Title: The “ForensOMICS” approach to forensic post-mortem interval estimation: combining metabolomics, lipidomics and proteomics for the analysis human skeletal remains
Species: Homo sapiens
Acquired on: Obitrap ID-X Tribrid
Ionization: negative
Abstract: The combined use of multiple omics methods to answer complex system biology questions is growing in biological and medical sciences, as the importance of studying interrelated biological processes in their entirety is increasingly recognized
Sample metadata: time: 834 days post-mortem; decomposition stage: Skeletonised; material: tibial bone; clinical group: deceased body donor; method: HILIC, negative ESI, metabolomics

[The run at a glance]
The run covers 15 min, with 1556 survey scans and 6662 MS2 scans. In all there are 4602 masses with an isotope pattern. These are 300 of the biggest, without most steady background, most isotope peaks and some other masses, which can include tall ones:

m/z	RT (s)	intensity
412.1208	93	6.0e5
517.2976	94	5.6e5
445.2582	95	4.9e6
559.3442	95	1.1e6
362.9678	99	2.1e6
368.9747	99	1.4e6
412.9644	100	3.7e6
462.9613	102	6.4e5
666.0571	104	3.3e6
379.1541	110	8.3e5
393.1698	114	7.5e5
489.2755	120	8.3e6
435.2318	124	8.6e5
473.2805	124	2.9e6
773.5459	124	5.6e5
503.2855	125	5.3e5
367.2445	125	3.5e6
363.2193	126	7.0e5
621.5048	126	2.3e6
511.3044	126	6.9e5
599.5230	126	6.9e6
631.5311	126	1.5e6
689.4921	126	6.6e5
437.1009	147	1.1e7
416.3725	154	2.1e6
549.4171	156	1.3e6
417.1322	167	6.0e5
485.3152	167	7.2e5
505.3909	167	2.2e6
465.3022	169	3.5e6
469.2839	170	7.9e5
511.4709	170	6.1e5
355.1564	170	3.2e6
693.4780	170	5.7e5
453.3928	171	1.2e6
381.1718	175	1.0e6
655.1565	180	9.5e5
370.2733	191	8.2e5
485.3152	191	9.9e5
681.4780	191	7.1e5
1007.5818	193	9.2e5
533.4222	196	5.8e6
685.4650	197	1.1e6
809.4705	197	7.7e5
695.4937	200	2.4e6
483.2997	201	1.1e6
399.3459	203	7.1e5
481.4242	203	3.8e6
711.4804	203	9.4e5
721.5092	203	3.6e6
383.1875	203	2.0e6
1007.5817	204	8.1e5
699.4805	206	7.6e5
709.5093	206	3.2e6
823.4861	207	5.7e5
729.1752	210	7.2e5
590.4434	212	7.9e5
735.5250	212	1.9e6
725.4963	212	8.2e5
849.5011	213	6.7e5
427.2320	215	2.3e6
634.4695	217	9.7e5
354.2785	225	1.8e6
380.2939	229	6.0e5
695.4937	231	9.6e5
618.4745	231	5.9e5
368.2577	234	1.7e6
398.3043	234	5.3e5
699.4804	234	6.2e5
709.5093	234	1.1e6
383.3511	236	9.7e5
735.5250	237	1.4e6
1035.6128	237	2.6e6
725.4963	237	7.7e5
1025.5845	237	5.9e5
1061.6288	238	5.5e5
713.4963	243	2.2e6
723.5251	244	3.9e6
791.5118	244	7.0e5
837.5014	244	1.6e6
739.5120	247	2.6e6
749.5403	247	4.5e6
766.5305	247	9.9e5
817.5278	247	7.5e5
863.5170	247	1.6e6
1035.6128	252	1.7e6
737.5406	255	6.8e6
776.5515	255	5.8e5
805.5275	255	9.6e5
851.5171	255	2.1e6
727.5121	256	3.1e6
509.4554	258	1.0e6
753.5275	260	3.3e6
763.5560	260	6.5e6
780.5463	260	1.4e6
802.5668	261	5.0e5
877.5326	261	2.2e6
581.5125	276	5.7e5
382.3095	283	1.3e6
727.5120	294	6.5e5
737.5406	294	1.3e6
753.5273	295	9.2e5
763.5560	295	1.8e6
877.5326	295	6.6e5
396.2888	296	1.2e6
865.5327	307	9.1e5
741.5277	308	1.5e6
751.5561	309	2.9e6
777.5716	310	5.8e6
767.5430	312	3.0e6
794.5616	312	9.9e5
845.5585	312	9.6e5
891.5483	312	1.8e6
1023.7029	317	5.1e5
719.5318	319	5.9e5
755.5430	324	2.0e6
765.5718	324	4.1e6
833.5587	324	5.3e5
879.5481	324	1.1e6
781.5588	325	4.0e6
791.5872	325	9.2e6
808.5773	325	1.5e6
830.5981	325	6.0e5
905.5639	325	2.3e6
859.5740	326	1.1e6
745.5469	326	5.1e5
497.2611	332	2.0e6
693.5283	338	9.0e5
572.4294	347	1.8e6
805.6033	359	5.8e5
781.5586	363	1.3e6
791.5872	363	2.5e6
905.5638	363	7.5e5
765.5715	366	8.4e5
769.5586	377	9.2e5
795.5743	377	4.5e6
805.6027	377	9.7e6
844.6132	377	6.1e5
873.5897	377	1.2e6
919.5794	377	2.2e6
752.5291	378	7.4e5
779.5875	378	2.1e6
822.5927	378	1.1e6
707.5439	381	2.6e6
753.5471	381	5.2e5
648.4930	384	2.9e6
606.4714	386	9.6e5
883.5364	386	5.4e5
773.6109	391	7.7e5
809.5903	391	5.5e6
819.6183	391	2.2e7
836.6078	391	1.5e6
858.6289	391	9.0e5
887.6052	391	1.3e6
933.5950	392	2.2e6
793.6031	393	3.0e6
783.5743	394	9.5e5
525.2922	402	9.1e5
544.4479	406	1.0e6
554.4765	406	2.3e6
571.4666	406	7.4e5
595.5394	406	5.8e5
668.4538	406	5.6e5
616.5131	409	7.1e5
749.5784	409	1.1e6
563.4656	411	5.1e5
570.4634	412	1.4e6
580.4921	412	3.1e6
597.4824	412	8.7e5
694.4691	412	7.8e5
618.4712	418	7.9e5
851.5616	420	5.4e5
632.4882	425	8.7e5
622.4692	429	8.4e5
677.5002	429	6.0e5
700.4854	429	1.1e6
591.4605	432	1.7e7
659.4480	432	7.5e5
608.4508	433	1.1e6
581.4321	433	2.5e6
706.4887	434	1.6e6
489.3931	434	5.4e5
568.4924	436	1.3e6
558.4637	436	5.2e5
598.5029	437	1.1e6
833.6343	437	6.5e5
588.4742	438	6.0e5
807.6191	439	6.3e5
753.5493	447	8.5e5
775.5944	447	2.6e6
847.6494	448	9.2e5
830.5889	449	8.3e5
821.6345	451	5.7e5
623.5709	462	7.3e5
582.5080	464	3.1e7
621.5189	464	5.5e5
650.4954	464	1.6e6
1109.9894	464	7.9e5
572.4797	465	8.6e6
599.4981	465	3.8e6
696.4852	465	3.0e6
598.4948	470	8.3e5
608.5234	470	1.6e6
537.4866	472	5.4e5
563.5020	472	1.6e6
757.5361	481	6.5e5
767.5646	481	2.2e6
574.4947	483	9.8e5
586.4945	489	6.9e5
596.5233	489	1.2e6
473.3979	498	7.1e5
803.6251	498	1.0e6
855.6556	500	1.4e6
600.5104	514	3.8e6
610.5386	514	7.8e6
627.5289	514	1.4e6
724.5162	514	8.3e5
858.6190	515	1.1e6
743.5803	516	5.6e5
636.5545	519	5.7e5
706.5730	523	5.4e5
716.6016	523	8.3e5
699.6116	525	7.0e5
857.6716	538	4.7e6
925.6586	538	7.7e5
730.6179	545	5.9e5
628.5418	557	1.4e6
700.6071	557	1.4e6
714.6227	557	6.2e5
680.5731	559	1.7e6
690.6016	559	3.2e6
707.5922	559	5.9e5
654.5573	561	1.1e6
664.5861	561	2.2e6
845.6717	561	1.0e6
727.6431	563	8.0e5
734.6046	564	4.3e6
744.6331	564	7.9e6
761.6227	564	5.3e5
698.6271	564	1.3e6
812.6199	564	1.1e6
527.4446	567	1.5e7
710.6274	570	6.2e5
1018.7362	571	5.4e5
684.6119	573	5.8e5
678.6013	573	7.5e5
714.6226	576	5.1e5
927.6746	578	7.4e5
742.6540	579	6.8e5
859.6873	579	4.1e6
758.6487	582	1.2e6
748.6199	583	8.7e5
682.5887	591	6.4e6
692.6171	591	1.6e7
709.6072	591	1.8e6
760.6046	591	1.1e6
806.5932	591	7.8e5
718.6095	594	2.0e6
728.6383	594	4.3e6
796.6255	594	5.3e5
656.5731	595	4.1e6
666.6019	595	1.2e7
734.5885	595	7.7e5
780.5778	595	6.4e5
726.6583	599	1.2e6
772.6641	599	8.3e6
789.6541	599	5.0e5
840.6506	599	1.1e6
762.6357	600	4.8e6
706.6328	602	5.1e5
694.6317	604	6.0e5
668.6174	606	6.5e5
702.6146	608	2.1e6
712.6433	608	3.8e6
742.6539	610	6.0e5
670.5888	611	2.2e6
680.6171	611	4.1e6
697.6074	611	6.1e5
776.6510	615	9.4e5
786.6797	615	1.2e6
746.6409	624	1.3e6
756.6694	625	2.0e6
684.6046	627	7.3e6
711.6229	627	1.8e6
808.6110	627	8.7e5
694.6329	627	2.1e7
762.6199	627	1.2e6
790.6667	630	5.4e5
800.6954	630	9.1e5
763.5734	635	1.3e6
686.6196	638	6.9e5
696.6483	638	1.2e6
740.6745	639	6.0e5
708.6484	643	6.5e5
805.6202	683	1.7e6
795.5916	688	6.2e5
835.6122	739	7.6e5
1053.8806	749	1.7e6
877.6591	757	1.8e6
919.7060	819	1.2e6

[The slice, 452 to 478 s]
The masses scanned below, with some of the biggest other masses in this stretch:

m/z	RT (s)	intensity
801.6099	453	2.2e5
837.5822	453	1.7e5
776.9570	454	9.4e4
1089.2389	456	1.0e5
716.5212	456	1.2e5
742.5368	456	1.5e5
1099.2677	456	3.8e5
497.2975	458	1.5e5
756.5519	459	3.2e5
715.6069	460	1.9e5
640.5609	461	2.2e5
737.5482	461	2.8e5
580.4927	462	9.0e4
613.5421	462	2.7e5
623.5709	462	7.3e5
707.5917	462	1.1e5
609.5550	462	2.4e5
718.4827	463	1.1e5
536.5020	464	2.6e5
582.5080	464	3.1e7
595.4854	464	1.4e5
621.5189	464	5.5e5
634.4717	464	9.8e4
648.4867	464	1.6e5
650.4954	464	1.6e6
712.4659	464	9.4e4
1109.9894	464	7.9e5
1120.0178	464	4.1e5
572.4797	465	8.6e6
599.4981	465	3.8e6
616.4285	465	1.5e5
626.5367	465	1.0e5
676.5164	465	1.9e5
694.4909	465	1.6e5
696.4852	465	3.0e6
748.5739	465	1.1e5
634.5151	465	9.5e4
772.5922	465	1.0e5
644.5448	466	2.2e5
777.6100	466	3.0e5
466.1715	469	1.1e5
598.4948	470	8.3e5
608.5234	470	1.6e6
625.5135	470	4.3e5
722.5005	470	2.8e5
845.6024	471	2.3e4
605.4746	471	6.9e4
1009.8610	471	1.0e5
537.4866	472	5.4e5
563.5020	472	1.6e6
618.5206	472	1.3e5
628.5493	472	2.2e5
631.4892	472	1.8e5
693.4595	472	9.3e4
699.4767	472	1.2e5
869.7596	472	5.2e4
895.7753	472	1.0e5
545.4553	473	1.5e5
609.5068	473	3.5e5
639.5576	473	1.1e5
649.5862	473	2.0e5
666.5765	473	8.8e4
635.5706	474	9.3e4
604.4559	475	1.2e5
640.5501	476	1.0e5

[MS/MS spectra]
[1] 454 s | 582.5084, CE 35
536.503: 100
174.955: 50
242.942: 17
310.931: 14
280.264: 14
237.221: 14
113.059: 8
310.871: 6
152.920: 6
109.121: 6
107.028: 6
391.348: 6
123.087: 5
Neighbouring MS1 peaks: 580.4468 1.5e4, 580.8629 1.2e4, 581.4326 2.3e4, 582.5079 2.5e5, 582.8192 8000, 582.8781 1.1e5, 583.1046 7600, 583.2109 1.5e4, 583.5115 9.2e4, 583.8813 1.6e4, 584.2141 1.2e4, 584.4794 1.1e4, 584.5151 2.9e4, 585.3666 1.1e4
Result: The ion is C35H68NO5-. Estimated probability 1.00.
Assigned peaks: 113.059 C6H9O2-; 237.221 C16H29O-; 280.264 C18H34NO-; 536.503 C34H66NO3- (loss of CH2O2)

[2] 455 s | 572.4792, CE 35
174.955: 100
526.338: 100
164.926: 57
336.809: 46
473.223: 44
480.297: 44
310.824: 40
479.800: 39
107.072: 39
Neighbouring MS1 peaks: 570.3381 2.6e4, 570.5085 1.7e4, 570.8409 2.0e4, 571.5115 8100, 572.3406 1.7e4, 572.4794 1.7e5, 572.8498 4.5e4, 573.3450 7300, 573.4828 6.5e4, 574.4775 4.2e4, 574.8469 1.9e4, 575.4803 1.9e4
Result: Comes out with scan 1, and together they fit one molecule, C34H67NO3, as [M+HCOO]- there and [M+Cl]- here. That would make the ion C34H67ClNO3-.

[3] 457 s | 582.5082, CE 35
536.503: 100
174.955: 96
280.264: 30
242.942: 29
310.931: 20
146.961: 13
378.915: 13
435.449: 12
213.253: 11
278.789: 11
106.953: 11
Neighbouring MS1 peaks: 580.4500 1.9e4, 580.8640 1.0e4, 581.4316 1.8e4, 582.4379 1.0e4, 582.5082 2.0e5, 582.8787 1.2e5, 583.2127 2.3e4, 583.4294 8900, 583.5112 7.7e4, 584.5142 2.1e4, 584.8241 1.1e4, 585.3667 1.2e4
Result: Best ion formula, uncertain: C35H68NO5-. Some main peaks are unassigned, so the spectrum may be mixed.

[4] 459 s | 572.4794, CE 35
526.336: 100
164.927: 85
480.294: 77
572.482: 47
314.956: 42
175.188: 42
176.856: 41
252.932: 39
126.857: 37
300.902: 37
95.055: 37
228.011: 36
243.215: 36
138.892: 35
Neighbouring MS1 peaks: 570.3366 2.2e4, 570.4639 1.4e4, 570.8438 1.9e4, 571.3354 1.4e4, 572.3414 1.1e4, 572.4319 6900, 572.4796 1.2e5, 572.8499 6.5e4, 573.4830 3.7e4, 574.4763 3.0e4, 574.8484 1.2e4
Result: Elutes with scan 1, and together they fit one molecule, C34H67NO3, as [M+HCOO]- there and [M+Cl]- here. So this ion is probably C34H67ClNO3-.

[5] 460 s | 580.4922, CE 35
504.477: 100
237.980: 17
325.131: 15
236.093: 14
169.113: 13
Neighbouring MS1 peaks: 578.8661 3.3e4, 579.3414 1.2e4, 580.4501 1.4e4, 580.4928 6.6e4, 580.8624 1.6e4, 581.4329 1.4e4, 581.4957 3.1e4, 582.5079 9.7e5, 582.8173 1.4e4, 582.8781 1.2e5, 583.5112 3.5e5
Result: Best ion formula, uncertain: C35H66NO5-. Estimated probability 0.74.
Assigned peaks: 504.477 C33H62NO2- (loss of C2H4O3)

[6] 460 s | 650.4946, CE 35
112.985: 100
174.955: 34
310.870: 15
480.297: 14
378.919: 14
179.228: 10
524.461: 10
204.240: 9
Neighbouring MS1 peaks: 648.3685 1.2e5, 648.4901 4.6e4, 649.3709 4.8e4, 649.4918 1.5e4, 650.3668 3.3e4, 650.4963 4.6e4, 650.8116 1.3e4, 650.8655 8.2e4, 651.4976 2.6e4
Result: Comes out with scan 1, and together they fit one molecule, C34H67NO3, as [M+HCOO]- there and [M+HCOO+HCOONa]- here. Going by this scan only: Tentatively the lipid Cer 34:1;O2 (C34H67NO3, [M+CF3COO]-). Another ion of the same compound would help confirm this. Estimated probability 0.56. The spectrum may be mixed.
Assigned peaks: 112.985 C2F3O2-; 480.297 C24H41F3NO5-

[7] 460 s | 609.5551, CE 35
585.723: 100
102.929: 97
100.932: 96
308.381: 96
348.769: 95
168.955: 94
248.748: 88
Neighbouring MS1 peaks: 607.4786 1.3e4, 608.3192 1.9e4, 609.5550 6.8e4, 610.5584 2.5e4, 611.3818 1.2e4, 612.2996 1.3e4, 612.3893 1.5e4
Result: Likely inorganic or metal-containing ion. Estimated probability 0.65.

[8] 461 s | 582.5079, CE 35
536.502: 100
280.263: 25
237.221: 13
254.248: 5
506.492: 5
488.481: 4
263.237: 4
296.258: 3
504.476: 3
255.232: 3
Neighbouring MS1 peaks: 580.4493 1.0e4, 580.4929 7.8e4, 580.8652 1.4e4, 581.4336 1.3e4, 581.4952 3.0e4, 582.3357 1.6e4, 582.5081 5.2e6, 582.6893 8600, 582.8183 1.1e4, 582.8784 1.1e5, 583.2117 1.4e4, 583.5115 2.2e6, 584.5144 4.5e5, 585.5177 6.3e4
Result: Comes out with scan 6, and together they fit one molecule, C34H67NO3, as [M+CF3COO]- there and [M+HCOO]- here. That would make the ion C35H68NO5-.
Assigned peaks: 237.221 C16H29O-; 254.248 C16H32NO-; 280.263 C18H34NO-; 488.481 C33H62NO- (loss of C2H6O4); 506.492 C33H64NO2- (loss of C2H4O3); 536.502 C34H66NO3- (loss of CH2O2)

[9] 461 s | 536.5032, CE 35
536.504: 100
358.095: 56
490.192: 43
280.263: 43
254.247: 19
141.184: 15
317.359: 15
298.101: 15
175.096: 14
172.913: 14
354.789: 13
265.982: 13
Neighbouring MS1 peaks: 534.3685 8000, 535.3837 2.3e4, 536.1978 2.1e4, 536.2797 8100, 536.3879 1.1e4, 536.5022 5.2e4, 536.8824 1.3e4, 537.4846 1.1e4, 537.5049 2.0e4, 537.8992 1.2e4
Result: Elutes with scan 6, and together they fit one molecule, C34H67NO3, as [M+CF3COO]- there and [M-H]- here. The ion is then C34H66NO3-.

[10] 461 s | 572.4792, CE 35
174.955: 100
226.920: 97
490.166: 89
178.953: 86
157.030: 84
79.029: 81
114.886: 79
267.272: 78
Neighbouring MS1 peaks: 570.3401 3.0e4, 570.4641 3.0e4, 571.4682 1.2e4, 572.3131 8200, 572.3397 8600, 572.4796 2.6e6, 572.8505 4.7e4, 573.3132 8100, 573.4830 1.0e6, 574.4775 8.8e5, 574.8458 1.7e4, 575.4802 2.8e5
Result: Elutes with scan 6, and the two masses fit one molecule, C34H67NO3, as [M+CF3COO]- there and [M+Cl]- here. So this ion is probably C34H67ClNO3-.

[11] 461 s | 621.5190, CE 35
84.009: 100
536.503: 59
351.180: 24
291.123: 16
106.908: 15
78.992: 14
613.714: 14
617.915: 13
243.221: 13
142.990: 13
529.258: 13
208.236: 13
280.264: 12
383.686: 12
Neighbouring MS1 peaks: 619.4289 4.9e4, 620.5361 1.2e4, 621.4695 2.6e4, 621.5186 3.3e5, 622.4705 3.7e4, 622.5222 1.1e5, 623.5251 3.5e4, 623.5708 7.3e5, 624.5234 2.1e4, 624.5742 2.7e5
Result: Ranked ion formulas (unconfirmed): C37H69N2O5-, score 0.12. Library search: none.

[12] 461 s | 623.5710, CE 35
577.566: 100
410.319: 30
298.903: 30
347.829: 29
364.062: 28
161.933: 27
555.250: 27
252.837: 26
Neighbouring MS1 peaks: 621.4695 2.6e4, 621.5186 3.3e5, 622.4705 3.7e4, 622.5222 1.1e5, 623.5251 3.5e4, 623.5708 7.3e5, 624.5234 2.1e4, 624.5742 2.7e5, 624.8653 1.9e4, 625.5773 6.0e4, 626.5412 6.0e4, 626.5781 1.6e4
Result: Best ion formula, uncertain: C38H75N2O4-. Some main peaks are unassigned, so the spectrum may be mixed.

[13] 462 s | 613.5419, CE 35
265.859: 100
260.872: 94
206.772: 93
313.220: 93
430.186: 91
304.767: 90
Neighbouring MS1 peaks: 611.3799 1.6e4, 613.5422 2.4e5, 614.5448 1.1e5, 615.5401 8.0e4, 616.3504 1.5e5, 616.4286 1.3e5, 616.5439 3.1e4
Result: Elutes with scan 12, and the two masses fit one molecule, C37H74N2O2, as [M+HCOO]- there and [M+Cl]- here. Going by this scan only: Likely inorganic or metal-containing ion. Estimated probability 0.65.

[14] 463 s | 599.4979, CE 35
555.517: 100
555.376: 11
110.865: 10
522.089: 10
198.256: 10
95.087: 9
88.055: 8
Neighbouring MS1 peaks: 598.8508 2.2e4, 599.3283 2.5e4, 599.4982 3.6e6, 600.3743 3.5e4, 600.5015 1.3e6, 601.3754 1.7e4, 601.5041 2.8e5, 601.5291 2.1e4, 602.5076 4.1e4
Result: Elutes with scan 6, and together they fit one molecule, C34H67NO3, as [M+CF3COO]- there and [M+NO3]- here. From this scan alone: Ranked ion formulas (unconfirmed): C39H67O4-, score 0.20. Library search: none.

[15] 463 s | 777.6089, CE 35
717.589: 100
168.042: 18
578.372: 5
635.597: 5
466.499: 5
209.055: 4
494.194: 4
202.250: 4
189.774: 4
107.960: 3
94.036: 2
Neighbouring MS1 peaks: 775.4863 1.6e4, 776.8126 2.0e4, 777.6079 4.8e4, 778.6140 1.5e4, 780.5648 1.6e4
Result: Lipid: SM 36:0;O2 (C41H85N2O6P, [M+HCOO]-).
Assigned peaks: 168.042 C4H11NO4P-; 209.055 C9H9N2O4-; 466.499 C31H64NO-; 717.589 C40H82N2O6P- (loss of C2H4O2)

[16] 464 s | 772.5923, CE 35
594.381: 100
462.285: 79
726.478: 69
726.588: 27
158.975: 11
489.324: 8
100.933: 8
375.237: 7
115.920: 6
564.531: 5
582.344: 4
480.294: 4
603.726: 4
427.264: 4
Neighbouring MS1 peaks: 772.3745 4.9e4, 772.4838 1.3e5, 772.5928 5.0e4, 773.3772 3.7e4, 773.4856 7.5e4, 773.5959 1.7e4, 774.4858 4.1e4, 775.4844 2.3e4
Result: The ion is C43H82NO10-. Some main peaks are unassigned, so the spectrum may be mixed. The spectrum may be mixed.

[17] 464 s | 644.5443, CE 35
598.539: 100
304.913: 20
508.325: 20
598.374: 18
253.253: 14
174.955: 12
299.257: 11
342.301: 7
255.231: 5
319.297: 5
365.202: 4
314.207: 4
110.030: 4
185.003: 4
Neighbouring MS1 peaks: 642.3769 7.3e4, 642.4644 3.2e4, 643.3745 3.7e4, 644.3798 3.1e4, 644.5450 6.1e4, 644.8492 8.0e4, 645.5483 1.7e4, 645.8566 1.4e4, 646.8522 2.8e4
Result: The ion is C37H74NO7-. Estimated probability 0.99. Likely class: Sphingolipids.
Assigned peaks: 253.253 C17H33O-; 255.231 C16H31O2-; 299.257 C18H35O3-; 319.297 C22H39O-; 342.301 C20H40NO3-; 598.539 C36H72NO5- (loss of CH2O2)

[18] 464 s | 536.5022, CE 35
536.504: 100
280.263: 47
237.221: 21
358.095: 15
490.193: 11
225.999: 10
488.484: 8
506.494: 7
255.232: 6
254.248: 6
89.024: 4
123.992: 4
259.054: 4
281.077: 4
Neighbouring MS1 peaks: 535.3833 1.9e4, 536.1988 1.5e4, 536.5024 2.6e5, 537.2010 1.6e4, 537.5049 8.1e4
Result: Comes out with scan 6, and the two masses fit one molecule, C34H67NO3, as [M+CF3COO]- there and [M-H]- here. Probably Cer 34:1;O2, C34H67NO3, as [M-H]-. Another ion of the same compound would help confirm this. Estimated probability 0.82.
Assigned peaks: 89.024 C3H5O3-; 237.221 C16H29O-; 254.248 C16H32NO-; 255.232 C16H31O2-; 280.263 C18H34NO-; 488.484 C33H62NO- (loss of CH4O2); 506.494 C33H64NO2- (loss of CH2O); 536.504 precursor

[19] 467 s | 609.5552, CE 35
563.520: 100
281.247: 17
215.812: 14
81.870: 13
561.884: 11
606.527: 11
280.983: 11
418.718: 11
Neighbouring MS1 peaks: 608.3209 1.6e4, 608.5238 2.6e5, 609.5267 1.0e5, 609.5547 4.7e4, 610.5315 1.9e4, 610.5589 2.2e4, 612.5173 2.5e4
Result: Likely inorganic or metal-containing ion. Estimated probability 0.65. The spectrum may be mixed.

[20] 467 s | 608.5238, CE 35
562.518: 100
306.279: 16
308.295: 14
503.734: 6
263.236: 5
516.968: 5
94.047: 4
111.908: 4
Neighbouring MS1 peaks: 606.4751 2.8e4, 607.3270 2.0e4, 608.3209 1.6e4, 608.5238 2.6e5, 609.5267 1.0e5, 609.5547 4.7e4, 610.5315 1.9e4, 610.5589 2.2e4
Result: The ion is C37H70NO5-. Estimated probability 1.00.
Assigned peaks: 263.236 C18H31O-; 306.279 C20H36NO-; 308.295 C20H38NO-; 562.518 C36H68NO3- (loss of CH2O2)

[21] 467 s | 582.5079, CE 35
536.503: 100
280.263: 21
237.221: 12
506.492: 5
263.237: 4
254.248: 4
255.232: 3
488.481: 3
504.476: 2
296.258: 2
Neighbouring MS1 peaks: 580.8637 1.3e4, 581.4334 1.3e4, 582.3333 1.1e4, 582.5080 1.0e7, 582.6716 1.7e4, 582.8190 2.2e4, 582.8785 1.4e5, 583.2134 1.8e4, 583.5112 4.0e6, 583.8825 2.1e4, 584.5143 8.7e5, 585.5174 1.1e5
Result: Elutes with scan 18, and together they fit one molecule, C34H67NO3, as [M-H]- there and [M+HCOO]- here. So this ion is probably C35H68NO5-.
Assigned peaks: 237.221 C16H29O-; 254.248 C16H32NO-; 263.237 C18H31O-; 280.263 C18H34NO-; 506.492 C33H64NO2- (loss of C2H4O3); 536.503 C34H66NO3- (loss of CH2O2)

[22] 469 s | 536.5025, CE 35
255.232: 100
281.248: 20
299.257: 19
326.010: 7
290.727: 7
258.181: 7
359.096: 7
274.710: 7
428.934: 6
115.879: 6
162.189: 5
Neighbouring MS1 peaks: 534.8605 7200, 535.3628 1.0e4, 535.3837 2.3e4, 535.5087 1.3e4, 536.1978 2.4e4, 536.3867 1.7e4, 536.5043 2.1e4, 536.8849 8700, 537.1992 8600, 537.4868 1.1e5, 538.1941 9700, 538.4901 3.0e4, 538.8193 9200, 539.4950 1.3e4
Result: Comes out with scan 6, and together they fit one molecule, C34H67NO3, as [M+CF3COO]- there and [M-H]- here. Lipid Cer 34:1;O2 (C34H67NO3, [M-H]-); chains and positions are not fixed. Another ion of the same compound would help confirm this. Estimated probability 0.91.
Assigned peaks: 255.232 C16H31O2-; 281.248 C18H33O2-; 299.257 C18H35O3-

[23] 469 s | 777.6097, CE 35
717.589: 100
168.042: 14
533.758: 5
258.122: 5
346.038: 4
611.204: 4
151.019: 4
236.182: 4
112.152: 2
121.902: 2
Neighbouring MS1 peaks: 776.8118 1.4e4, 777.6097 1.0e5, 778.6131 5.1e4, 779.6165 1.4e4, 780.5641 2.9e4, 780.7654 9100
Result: Fragments are those of a sphingomyelin. Mass fits SM 36:0;O2, C41H85N2O6P, as [M+HCOO]-.
Assigned peaks: 168.042 C4H11NO4P-; 717.589 C40H82N2O6P- (loss of C2H4O2)

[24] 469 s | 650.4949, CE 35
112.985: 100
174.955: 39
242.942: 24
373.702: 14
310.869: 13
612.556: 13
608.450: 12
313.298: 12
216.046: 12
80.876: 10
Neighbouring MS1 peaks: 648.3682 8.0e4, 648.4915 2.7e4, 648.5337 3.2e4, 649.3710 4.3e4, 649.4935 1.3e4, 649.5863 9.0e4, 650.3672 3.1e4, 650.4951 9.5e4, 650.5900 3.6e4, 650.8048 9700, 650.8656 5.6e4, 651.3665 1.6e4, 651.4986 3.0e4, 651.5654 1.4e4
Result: Elutes with scan 18, and the two masses fit one molecule, C34H67NO3, as [M-H]- there and [M+CF3COO]- here. Going by this scan only: The ion is C36H69NNaO7-. Another ion of the same compound would help confirm this. Estimated probability 0.98.
Assigned peaks: 112.985 C2H2NaO4-; 608.450 C33H63NNaO7- (loss of C3H6)

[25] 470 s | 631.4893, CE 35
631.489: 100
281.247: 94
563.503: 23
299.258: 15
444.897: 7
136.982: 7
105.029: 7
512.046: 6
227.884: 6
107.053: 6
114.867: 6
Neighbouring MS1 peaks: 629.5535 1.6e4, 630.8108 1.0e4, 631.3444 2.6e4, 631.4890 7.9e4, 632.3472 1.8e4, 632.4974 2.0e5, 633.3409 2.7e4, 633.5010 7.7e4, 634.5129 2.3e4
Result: Formula: undetermined. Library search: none.

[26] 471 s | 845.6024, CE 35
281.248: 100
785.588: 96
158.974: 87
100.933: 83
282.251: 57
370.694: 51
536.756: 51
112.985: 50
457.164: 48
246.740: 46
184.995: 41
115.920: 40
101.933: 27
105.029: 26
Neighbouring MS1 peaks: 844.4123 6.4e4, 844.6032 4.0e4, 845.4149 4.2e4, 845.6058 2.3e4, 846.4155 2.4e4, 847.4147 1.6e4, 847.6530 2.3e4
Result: Best ion formula, uncertain: C43H87N2NaO10P-. Another ion of the same compound would help confirm this. The spectrum may be mixed.

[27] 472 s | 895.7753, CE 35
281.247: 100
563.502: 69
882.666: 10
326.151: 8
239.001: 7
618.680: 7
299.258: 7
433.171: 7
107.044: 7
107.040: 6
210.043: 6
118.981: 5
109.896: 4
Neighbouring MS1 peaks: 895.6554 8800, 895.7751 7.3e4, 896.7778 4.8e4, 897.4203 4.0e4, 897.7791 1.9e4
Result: Best ion formula, uncertain: C58H103O6-.
Assigned peaks: 281.247 C18H33O2-; 299.258 C18H35O3-; 563.502 C36H67O4-

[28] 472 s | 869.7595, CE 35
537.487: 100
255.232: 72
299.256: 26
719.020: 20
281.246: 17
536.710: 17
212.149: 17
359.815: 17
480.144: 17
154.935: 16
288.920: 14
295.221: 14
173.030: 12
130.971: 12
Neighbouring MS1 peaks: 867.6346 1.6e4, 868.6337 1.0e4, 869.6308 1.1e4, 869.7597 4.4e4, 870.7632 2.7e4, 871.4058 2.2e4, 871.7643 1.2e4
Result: Best ion formula, uncertain: C56H101O6-.
Assigned peaks: 255.232 C16H31O2-; 281.246 C18H33O2-; 299.256 C18H35O3-; 537.487 C34H65O4-

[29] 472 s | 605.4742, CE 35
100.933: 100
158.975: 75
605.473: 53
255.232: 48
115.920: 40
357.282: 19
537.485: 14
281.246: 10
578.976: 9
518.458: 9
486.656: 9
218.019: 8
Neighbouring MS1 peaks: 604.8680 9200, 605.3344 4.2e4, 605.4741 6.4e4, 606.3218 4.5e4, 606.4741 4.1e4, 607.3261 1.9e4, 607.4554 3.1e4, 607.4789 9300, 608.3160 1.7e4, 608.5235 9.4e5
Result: Best ion formula, uncertain: C35H66NaO6-. Another ion of the same compound would help confirm this. Some main peaks are unassigned, so the spectrum may be mixed.

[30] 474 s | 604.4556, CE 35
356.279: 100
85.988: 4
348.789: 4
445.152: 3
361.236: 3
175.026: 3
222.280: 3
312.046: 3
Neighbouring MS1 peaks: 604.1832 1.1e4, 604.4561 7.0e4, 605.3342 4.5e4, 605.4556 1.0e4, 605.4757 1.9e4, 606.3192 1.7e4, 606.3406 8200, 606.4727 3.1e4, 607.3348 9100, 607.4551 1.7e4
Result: Ranked ion formulas (unconfirmed): C36H62NO6-, score 0.49. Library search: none.

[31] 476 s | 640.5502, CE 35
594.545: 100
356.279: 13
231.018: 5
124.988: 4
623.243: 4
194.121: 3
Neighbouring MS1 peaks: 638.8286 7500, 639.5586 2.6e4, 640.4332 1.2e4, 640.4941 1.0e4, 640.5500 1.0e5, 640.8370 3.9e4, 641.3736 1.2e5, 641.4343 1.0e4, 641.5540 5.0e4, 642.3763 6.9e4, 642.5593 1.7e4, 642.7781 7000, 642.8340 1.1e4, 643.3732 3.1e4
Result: Best ion formula, uncertain: C38H74NO6-. Estimated probability 0.78.
Assigned peaks: 356.279 C20H38NO4-; 594.545 C37H72NO4- (loss of CH2O2)

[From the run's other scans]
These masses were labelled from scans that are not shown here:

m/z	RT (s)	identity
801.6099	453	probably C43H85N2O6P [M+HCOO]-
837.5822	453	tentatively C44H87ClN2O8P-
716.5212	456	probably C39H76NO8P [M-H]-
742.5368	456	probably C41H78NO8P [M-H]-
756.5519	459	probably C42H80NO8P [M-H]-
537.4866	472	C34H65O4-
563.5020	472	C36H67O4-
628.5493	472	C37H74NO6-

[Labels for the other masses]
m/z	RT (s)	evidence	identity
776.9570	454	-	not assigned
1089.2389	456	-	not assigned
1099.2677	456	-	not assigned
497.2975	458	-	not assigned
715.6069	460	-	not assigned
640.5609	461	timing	probably [M+NO3]- of the molecule that gives 623.5709 (tentatively C37H74N2O2)
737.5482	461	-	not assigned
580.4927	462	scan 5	tentatively C35H66NO5-
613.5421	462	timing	probably [M+Cl]- of the molecule that gives 623.5709 (tentatively C37H74N2O2)
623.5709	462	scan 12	tentatively C38H75N2O4- (the spectrum may be mixed), which with 613.5421 and 640.5609 fits [M+HCOO]- of C37H74N2O2
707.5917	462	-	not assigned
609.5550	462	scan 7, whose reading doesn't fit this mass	not assigned
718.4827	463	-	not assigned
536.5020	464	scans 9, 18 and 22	likely Cer 34:1;O2, C34H67NO3 [M-H]-
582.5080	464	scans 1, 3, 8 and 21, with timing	probably [M+HCOO]- of the molecule that gives 536.5020 (likely Cer 34:1;O2)
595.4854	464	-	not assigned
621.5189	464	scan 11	not assigned
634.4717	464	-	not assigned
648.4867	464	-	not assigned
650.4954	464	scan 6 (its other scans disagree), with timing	probably [M+CF3COO]- of the molecule that gives 536.5020 (likely Cer 34:1;O2)
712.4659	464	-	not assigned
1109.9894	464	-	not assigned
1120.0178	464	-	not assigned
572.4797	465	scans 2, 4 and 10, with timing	probably [M+Cl]- of the molecule that gives 536.5020 (likely Cer 34:1;O2)
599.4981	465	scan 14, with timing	probably [M+NO3]- of the molecule that gives 536.5020 (likely Cer 34:1;O2)
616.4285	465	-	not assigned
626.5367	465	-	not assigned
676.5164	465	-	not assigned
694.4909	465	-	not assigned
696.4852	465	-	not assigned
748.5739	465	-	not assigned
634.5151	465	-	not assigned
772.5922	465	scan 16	probably C43H82NO10- (the spectrum may be mixed)
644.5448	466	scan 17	C37H74NO7-
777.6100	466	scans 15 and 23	SM 36:0;O2, C41H85N2O6P [M+HCOO]-
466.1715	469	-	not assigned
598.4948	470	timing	probably [M+Cl]- of the molecule that gives 608.5234 (C36H69NO3)
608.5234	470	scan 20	C37H70NO5-, which with 598.4948 and 625.5135 fits [M+HCOO]- of C36H69NO3
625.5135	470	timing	probably [M+NO3]- of the molecule that gives 608.5234 (C36H69NO3)
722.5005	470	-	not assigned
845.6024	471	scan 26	tentatively C43H87N2NaO10P- (the spectrum may be mixed)
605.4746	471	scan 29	tentatively C35H66NaO6- (the spectrum may be mixed)
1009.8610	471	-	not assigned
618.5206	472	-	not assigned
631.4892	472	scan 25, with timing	probably [M-H+HCOONa]- of the molecule that gives 563.5020 (C36H68O4)
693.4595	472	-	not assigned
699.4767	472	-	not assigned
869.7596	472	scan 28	tentatively C56H101O6-
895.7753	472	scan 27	tentatively C58H103O6-
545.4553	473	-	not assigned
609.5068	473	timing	probably [M+HCOO]- of the molecule that gives 563.5020 (C36H68O4)
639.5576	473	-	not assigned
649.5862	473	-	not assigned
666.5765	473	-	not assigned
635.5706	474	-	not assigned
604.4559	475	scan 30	not assigned
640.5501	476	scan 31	tentatively C38H74NO6-

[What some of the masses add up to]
- At 462 s, 3 masses probably come from one molecule, C37H74N2O2: 623.5709 [M+HCOO]-, 613.5421 [M+Cl]- and 640.5609 [M+NO3]-.
- At 464 s, 5 masses probably come from one molecule, likely Cer 34:1;O2 (C34H67NO3): 536.5020 [M-H]-, 582.5080 [M+HCOO]-, 572.4797 [M+Cl]-, 599.4981 [M+NO3]- and 650.4954 [M+CF3COO]-.
- At 470 s, 3 masses probably come from one molecule, C36H69NO3: 608.5234 [M+HCOO]-, 598.4948 [M+Cl]- and 625.5135 [M+NO3]-.
- At 472 s, 3 masses probably come from one molecule, C36H68O4: 563.5020 [M-H]-, 609.5068 [M+HCOO]- and 631.4892 [M-H+HCOONa]-.